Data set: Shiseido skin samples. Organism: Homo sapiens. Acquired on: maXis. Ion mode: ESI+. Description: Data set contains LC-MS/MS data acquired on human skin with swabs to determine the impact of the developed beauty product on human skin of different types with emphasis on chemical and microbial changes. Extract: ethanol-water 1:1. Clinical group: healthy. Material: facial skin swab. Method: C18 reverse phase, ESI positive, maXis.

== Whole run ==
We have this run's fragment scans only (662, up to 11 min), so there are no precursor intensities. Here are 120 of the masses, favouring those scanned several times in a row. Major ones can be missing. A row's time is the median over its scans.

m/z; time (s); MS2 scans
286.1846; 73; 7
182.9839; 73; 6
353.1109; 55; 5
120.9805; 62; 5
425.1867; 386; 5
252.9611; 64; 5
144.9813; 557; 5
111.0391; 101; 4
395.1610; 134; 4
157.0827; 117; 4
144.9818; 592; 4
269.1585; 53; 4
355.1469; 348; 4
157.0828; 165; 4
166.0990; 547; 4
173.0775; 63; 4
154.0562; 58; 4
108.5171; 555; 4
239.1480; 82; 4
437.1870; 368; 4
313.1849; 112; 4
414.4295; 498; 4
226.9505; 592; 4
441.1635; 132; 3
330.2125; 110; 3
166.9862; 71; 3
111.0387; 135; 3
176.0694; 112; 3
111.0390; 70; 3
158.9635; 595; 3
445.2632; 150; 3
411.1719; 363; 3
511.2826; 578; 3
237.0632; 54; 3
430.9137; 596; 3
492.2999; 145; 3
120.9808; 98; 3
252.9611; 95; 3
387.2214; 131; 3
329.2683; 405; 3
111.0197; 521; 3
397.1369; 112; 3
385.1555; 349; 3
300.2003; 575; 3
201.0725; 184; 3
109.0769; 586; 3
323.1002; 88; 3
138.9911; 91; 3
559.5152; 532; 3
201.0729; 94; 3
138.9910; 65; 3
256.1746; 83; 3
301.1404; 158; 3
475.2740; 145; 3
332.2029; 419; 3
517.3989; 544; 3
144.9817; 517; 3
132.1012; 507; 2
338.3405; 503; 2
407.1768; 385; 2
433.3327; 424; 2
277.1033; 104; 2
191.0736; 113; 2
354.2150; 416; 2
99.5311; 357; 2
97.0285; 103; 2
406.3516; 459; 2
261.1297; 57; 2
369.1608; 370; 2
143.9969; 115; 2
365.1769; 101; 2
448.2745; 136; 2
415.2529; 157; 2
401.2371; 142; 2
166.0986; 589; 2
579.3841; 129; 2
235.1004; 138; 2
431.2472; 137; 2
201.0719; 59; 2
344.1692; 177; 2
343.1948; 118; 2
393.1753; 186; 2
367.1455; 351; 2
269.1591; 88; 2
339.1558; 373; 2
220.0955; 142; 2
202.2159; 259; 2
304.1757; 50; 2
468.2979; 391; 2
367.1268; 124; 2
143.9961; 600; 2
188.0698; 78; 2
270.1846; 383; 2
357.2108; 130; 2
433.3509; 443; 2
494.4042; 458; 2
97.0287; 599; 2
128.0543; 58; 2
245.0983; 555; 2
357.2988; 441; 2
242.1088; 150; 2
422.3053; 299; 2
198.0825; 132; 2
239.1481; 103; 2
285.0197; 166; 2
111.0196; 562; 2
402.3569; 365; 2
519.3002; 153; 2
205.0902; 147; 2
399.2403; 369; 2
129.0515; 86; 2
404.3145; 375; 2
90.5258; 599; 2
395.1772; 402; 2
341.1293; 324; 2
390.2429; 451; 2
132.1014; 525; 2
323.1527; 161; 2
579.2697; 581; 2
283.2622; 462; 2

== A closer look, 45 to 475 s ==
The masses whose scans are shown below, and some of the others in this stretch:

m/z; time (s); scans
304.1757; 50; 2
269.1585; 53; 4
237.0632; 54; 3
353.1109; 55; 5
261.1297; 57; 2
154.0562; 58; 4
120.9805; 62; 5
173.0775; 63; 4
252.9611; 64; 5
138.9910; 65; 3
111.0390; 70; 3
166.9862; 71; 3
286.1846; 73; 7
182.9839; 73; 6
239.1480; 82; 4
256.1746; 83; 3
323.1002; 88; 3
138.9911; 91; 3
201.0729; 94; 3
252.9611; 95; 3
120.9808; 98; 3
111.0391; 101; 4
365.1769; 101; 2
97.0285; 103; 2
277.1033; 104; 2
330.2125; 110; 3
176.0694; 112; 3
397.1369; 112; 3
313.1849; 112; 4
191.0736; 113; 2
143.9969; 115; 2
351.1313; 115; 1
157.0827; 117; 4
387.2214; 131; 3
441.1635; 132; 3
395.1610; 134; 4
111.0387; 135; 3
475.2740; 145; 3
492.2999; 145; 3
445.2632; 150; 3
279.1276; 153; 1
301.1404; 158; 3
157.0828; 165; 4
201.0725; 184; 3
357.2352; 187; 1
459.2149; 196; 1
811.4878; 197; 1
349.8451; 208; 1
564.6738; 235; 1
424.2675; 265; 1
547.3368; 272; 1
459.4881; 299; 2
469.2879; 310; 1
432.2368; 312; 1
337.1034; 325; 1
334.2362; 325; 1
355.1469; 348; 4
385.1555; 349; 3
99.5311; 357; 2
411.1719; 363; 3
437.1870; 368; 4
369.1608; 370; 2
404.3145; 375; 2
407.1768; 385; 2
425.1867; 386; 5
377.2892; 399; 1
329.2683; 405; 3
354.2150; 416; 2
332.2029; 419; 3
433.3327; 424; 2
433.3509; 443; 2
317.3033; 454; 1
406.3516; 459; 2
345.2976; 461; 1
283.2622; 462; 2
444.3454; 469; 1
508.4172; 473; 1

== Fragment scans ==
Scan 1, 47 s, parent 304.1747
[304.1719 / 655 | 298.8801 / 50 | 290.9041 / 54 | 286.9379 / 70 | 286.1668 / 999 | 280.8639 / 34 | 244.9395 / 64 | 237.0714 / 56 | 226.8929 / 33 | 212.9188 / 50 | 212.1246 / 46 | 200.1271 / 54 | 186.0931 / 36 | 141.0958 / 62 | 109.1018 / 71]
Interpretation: Tentative formulas, best first: C14H26NO6+ 0.80. Top candidate: [M+H]+ of C14H25NO6. Assuming C14H26NO6+: peaks explained: 286.1668 C14H24NO5+, 200.1271 C10H18NO3+, 109.1018 C8H13+.

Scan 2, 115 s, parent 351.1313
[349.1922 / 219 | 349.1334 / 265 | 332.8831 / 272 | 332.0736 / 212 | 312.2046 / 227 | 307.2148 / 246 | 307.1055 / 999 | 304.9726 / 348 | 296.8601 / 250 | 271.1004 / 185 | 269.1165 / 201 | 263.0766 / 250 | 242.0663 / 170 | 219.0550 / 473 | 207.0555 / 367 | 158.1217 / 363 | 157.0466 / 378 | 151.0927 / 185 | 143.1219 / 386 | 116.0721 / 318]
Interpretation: Fragments with one fitting formula: 116.0721 C5H10NO2+. Tentative formulas, best first: C18H18F3N2O2+ 0.08.

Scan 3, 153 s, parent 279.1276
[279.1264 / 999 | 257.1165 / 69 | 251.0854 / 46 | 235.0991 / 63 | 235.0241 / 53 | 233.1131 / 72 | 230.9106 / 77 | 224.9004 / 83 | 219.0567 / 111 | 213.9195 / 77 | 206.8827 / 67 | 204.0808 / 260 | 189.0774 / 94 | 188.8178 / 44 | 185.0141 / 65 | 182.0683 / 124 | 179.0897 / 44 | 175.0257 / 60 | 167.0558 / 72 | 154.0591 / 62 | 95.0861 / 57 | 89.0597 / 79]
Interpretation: Fragments with one fitting formula: 95.0861 C7H11+, 89.0597 C4H9O2+. Often a marker: 89.0597 (polyethylene glycol unit); isomers are possible.

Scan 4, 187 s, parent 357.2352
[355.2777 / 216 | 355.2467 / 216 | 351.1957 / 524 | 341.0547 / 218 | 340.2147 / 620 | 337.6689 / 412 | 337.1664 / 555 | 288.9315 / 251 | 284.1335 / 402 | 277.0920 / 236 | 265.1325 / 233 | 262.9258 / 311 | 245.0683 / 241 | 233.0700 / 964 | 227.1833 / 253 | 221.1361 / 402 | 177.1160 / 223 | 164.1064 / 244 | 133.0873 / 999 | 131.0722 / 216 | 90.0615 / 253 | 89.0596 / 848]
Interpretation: Fragments with one fitting formula: 89.0596 C4H9O2+. Often a marker: 89.0596 (polyethylene glycol unit); isomers are possible.

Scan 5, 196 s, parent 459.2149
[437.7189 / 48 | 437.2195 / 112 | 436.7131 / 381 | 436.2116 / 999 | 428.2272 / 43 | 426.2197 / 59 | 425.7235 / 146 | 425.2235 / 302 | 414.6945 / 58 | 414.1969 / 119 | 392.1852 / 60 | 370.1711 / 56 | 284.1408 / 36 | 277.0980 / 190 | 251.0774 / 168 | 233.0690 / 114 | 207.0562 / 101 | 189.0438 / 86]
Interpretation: Mass differences fit H2S to 425.2235, CH3NO to 414.1969.

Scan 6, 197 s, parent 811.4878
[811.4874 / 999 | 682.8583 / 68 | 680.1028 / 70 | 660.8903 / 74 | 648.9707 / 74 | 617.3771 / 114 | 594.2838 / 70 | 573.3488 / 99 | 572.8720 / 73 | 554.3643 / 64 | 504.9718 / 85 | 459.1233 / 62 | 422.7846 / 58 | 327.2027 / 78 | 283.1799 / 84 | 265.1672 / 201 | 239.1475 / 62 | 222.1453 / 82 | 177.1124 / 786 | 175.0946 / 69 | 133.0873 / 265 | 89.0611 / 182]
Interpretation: [M+H]+ of C36H74O19, probably OCCOCCOCCOCCOCCOCCOCCOCCOCCOCCOCCOCCOCCOCCOCCOCCOCCOCCO. Confidence 0.71.
Ranked candidates for C36H74O19 [M+H]+:
- 0.71 OCCOCCOCCOCCOCCOCCOCCOCCOCCOCCOCCOCCOCCOCCOCCOCCOCCOCCO
- 0.29 none of these
Peak formulas, by exact mass:
- 811.4874: C36H75O19+ (precursor)
- 617.3771: C28H57O14+ from *CCOCCOCCOCCOCCOCCOCCOCCOCCOCCOCCOCCOCCOCCO
- 573.3488: C26H53O13+ from *CCOCCOCCOCCOCCOCCOCCOCCOCCOCCOCCOCCOCCO
- 459.1233: C12H27O18+
- 327.2027: C14H31O8+ from *OCCOCCOCCOCCOCCOCCOCCO
- 265.1672: C12H25O6+ from *CCOCCOCCOCCOCCOCCO
- 239.1475: C10H23O6+ from *OCCOCCOCCOCCOCCO
- 177.1124: C8H17O4+ from *CCOCCOCCOCCO
- 175.0946: C8H15O4+
- 133.0873: C6H13O3+ from *CCOCCOCCO
- 89.0611: C4H9O2+ from *CCOCCO

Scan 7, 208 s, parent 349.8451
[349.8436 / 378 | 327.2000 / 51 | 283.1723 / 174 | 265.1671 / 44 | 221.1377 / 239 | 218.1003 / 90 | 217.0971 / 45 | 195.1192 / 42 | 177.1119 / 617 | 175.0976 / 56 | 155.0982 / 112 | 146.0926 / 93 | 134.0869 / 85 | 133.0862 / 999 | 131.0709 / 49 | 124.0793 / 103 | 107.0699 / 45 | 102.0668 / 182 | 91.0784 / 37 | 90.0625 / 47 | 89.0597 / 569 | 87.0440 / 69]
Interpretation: Fragments with one fitting formula: 89.0597 C4H9O2+, 87.0440 C4H7O2+. Often a marker: 89.0597 (polyethylene glycol unit); isomers are possible.

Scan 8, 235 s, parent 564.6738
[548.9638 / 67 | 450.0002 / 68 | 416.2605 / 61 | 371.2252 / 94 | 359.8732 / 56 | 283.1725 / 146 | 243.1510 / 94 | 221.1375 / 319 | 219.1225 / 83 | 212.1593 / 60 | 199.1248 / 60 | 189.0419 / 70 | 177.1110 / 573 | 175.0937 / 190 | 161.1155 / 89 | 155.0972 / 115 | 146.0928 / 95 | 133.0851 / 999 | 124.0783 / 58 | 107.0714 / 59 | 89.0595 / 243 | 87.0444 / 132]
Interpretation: Fragments with one fitting formula: 89.0595 C4H9O2+, 87.0444 C4H7O2+. Often a marker: 89.0595 (polyethylene glycol unit); isomers are possible.

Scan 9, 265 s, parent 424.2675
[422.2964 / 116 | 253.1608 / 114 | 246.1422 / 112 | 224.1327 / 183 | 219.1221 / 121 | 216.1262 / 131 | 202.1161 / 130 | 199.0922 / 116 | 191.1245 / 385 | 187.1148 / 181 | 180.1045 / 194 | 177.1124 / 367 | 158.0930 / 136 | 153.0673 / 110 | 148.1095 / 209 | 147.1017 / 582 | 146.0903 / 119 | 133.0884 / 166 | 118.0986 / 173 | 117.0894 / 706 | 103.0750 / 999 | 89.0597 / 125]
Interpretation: Fragments with one fitting formula: 118.0986 C4H12N3O+, 89.0597 C4H9O2+.

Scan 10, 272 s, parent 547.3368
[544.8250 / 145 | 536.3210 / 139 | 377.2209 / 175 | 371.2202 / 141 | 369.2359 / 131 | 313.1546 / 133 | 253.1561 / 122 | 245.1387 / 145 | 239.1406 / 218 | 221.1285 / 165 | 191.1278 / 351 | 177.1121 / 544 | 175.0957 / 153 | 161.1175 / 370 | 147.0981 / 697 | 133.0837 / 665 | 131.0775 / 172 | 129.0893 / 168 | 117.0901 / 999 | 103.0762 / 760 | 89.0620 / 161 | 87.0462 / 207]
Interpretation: Best ion formula, uncertain: C24H51O13+. A better scan would help confirm this. Much of the strong signal is not assigned to this ion.

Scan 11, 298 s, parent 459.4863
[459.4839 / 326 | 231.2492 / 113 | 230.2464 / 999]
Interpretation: Best ion formula, uncertain: C28H63N2O2+. A better scan would help confirm this. Confidence 0.68.
Peak formulas, by exact mass:
- 459.4839: C28H63N2O2+ (precursor)
- 230.2464: C14H32NO+

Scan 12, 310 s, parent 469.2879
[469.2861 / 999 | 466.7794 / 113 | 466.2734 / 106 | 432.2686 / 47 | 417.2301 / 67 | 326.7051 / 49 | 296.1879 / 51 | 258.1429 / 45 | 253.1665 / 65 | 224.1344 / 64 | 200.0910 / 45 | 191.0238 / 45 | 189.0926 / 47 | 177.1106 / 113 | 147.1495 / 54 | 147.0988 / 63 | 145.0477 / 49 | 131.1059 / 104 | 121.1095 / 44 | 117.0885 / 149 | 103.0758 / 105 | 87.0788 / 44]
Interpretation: Fragments with one fitting formula: 147.1495 C7H19N2O+.

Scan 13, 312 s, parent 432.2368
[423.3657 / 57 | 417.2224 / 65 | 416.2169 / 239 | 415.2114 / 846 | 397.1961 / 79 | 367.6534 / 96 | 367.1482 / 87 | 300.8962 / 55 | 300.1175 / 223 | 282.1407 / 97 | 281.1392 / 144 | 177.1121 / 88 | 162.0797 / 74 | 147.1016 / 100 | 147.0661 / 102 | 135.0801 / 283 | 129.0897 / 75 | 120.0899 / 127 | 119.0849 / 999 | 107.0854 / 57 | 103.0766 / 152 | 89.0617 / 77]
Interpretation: Best ion formula, uncertain: C24H34NO6+. Confidence 0.67.
Peak formulas, by exact mass:
- 415.2114: C24H31O6+
- 281.1392: C15H21O5+
- 147.1016: C7H15O3+
- 147.0661: C6H11O4+
- 135.0801: C9H11O+
- 129.0897: C7H13O2+
- 119.0849: C9H11+
- 107.0854: C8H11+
- 103.0766: C5H11O2+

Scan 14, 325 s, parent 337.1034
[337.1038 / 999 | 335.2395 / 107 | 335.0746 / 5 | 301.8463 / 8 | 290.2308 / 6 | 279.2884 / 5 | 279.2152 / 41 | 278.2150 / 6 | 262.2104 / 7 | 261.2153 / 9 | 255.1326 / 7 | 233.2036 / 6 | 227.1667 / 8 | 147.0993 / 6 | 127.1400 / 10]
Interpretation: Best ion formula, uncertain: C18H18NaO5+. Another ion of the same compound would help confirm this.

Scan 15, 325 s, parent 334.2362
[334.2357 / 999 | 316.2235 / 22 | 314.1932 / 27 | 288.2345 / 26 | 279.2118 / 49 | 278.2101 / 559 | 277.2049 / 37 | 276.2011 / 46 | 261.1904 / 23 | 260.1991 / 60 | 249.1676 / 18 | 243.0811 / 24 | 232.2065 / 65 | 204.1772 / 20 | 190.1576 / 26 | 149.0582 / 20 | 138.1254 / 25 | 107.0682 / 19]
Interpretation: Best ion formula, uncertain: C20H32NO3+. Confidence 0.57.
Peak formulas, by exact mass:
- 334.2357: C20H32NO3+ (precursor)
- 288.2345: C19H30NO+
- 278.2101: C17H28NO2+
- 260.1991: C17H26NO+
- 232.2065: C16H26N+
- 190.1576: C13H20N+

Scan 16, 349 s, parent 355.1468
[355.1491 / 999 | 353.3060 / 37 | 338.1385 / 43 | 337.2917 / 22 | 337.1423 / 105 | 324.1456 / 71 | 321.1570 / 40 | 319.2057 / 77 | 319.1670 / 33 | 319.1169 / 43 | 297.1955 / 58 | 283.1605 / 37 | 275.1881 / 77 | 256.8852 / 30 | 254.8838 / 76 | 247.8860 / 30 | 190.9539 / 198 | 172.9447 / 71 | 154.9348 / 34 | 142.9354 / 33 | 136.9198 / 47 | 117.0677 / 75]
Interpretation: Mass differences fit H2S to 321.1570, SO3 to 275.1881.

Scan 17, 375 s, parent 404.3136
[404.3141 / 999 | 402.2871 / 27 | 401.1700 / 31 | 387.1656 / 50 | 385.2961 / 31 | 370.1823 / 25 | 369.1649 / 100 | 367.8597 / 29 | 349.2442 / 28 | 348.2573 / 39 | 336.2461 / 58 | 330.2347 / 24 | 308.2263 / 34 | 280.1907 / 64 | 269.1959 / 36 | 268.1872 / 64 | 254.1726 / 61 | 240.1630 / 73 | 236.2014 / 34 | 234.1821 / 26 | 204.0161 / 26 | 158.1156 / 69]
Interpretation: Best ion formula, uncertain: C25H42NO3+. A better scan would help confirm this.

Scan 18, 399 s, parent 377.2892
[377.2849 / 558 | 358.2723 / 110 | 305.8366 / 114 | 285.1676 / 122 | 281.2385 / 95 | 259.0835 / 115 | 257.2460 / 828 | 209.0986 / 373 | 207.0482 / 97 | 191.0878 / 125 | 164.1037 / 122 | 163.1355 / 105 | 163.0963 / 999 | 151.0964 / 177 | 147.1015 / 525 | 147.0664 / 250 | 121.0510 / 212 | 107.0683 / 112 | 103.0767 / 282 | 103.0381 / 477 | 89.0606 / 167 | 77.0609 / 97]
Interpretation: Tentative formulas, best first: C20H41O6+ 0.79. Top candidate: [M+H]+ of C20H40O6. Assuming C20H41O6+: assigned product ions: 257.2460 C16H33O2+, 163.0963 C7H15O4+, 151.0964 C6H15O4+, 147.1015 C7H15O3+, 147.0664 C6H11O4+, 121.0510 C4H9O4+, 103.0767 C5H11O2+, 103.0381 C4H7O3+, 89.0606 C4H9O2+, 77.0609 C3H9O2+.

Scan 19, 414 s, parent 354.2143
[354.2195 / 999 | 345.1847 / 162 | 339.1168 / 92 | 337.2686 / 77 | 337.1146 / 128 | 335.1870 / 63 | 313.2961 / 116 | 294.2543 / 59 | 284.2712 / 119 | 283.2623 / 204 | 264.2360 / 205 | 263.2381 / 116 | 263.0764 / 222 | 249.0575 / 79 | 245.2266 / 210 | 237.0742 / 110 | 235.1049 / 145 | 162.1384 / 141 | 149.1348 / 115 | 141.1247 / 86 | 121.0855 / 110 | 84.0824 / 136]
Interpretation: Fragments with one fitting formula: 121.0855 C5H13O3+, 84.0824 C5H10N+. Often a marker: 84.0824 (lysine or pipecolate immonium); isomers are possible.

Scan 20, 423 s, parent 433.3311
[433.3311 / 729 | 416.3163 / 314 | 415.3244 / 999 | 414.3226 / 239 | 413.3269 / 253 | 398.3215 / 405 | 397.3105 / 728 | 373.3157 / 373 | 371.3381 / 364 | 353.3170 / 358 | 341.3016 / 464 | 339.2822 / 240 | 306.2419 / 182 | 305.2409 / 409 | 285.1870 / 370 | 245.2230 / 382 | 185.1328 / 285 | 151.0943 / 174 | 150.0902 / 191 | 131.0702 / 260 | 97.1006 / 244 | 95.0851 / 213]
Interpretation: Best ion formula, uncertain: C27H45O4+. Much of the strong signal is not assigned to this ion.

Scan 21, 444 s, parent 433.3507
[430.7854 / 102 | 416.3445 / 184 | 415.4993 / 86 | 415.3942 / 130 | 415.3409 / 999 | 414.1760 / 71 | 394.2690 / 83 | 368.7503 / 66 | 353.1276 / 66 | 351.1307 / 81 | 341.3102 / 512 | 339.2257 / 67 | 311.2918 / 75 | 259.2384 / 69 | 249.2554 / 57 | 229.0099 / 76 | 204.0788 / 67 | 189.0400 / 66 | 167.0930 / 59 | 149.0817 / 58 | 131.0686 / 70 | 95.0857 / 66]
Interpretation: Best ion formula, uncertain: C24H49O6+. Confidence 0.58.
Ranked candidates for C24H48O6 [M+H]+:
- 0.47 3-(2,3-Dihydroxypropoxy)-2-hydroxypropyl stearate, CCCCCCCCCCCCCCCCCC(=O)OCC(O)COCC(O)CO
- 0.53 none of these
Peak formulas, by exact mass:
- 415.3409: C24H47O5+
- 311.2918: C20H39O2+
- 167.0930: C6H15O5+
- 149.0817: C6H13O4+
- 131.0686: C6H11O3+
- 95.0857: C7H11+

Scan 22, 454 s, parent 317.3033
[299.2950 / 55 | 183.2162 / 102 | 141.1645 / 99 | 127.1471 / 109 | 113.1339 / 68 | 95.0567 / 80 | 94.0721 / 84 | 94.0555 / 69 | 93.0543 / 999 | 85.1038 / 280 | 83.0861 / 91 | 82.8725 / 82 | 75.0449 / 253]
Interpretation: Likely the lipid MG O-16:0 (C19H40O3, [M+H]+). Confidence 0.90.
Peak formulas, by exact mass:
- 299.2950: C19H39O2+
- 141.1645: C10H21+
- 127.1471: C9H19+
- 113.1339: C8H17+
- 93.0543: C3H9O3+
- 83.0861: C6H11+
- 75.0449: C3H7O2+

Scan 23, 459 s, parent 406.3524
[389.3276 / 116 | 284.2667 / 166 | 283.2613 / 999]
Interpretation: Ion formula C22H48NO5+; adduct and structure open. Much of the strong signal is not assigned to this ion.

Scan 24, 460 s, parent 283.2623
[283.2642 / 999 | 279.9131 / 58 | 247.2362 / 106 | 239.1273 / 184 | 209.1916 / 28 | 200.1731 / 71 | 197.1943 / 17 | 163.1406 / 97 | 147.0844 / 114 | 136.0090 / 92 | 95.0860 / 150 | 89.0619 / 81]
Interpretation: Ion formula C18H35O2+; adduct and structure open. A better scan would help confirm this.

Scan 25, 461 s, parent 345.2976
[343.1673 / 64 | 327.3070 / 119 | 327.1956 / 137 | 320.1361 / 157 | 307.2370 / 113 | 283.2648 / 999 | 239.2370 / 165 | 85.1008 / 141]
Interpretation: Best ion formula, uncertain: C20H41O4+. Confidence 0.63.
Ranked candidates for C20H40O4 [M+H]+:
- 0.46 2-(2-hydroxyethoxy)ethyl hexadecanoate, CCCCCCCCCCCCCCCC(=O)OCCOCCO
- 0.54 none of these
Peak formulas, by exact mass:
- 283.2648: C18H35O2+
- 239.2370: C16H31O+
- 85.1008: C6H13+

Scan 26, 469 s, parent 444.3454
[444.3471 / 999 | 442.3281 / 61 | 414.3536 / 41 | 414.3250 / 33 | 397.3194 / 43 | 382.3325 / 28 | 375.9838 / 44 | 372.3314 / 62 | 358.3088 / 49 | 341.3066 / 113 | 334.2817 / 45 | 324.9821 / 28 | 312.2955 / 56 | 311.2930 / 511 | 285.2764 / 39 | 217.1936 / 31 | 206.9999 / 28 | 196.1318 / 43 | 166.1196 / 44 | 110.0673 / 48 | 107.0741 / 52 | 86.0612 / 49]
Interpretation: Best ion formula, uncertain: C28H46NO3+. A better scan would help confirm this. Confidence 0.76.
Peak formulas, by exact mass:
- 444.3471: C28H46NO3+ (precursor)
- 358.3088: C24H40NO+
- 341.3066: C21H41O3+
- 311.2930: C20H39O2+
- 285.2764: C18H37O2+
- 217.1936: C16H25+
- 196.1318: C11H18NO2+
- 86.0612: C4H8NO+

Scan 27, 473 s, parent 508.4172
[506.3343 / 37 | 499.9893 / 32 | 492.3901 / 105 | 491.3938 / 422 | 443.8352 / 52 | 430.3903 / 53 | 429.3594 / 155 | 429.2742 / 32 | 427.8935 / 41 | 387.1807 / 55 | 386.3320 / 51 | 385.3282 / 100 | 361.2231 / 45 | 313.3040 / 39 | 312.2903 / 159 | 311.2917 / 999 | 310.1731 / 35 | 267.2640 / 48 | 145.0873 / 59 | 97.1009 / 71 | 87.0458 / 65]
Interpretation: Best ion formula, uncertain: C27H58NO7+. Another ion of the same compound would help confirm this. Much of the strong signal is not assigned to this ion.

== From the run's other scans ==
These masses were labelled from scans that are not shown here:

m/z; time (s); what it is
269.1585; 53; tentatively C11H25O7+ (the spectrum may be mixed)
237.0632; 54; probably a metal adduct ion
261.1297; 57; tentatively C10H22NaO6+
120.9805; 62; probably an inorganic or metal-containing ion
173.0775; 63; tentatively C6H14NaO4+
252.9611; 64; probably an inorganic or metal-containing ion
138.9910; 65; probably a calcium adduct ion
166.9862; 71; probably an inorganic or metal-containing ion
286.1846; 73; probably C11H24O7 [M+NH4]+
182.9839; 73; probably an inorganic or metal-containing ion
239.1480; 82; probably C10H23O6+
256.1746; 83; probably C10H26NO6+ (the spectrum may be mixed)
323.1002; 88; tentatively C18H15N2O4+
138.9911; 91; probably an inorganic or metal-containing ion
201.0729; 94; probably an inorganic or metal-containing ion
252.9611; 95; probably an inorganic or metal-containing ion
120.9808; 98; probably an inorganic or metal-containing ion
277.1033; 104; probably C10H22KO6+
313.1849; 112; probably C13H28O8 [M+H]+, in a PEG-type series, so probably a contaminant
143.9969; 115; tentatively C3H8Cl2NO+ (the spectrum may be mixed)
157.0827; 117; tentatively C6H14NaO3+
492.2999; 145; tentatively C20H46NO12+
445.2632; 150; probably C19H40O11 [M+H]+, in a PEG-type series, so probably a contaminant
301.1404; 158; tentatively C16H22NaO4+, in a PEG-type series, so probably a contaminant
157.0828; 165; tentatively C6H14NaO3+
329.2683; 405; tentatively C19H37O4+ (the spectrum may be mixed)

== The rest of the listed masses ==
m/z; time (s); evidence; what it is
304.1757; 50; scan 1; unassigned
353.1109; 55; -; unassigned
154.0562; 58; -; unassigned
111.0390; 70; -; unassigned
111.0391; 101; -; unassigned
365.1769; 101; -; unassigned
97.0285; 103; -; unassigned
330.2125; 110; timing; probably [M+NH4]+ of the molecule that gives 313.1849 (C13H28O8), in a PEG-type series, so probably a contaminant
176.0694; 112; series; likely a PEG-type polymer or detergent, in a series with steps of C2H4O
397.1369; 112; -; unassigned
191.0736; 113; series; likely a PEG-type polymer or detergent, in a series with steps of C2H4O
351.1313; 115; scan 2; unassigned
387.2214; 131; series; likely a PEG-type polymer or detergent, in a series with steps of C2H4O
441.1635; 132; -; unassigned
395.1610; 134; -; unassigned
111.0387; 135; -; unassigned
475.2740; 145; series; likely a PEG-type polymer or detergent, in a series with steps of C2H4O
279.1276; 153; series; likely a PEG-type polymer or detergent, in a series with steps of C2H4O
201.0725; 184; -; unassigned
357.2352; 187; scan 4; unassigned
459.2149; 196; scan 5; unassigned
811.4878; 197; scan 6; likely OCCOCCOCCOCCOCCOCCOCCOCCOCCOCCOCCOCCOCCOCCOCCOCCOCCOCCO, C36H74O19 [M+H]+, usually a lab contaminant
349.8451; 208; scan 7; unassigned
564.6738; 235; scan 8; unassigned
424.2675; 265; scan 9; unassigned
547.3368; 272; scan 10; tentatively C24H51O13+ (the spectrum may be mixed)
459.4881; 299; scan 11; tentatively C28H63N2O2+
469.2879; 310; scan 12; unassigned
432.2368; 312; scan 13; tentatively C24H34NO6+
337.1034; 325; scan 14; tentatively C18H18NaO5+
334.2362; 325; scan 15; tentatively C20H32NO3+
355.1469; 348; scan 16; unassigned
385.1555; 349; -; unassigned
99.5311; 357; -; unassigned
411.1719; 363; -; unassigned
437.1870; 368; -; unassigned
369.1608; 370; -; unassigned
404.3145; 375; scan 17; tentatively C25H42NO3+
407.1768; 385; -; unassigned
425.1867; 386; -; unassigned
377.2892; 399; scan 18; unassigned
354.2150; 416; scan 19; unassigned
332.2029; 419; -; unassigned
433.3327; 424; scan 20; tentatively C27H45O4+ (the spectrum may be mixed)
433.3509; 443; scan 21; tentatively C24H49O6+
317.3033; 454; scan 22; likely MG O-16:0, C19H40O3 [M+H]+
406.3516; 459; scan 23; probably C22H48NO5+ (the spectrum may be mixed)
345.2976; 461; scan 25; tentatively C20H41O4+
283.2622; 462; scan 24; probably C18H35O2+
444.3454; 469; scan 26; tentatively C28H46NO3+
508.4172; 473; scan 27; tentatively C27H58NO7+ (the spectrum may be mixed)

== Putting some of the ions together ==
- At 112 s, 2 masses probably come from one molecule, C13H28O8, in a PEG-type series, so probably a contaminant: 313.1849 [M+H]+ and 330.2125 [M+NH4]+.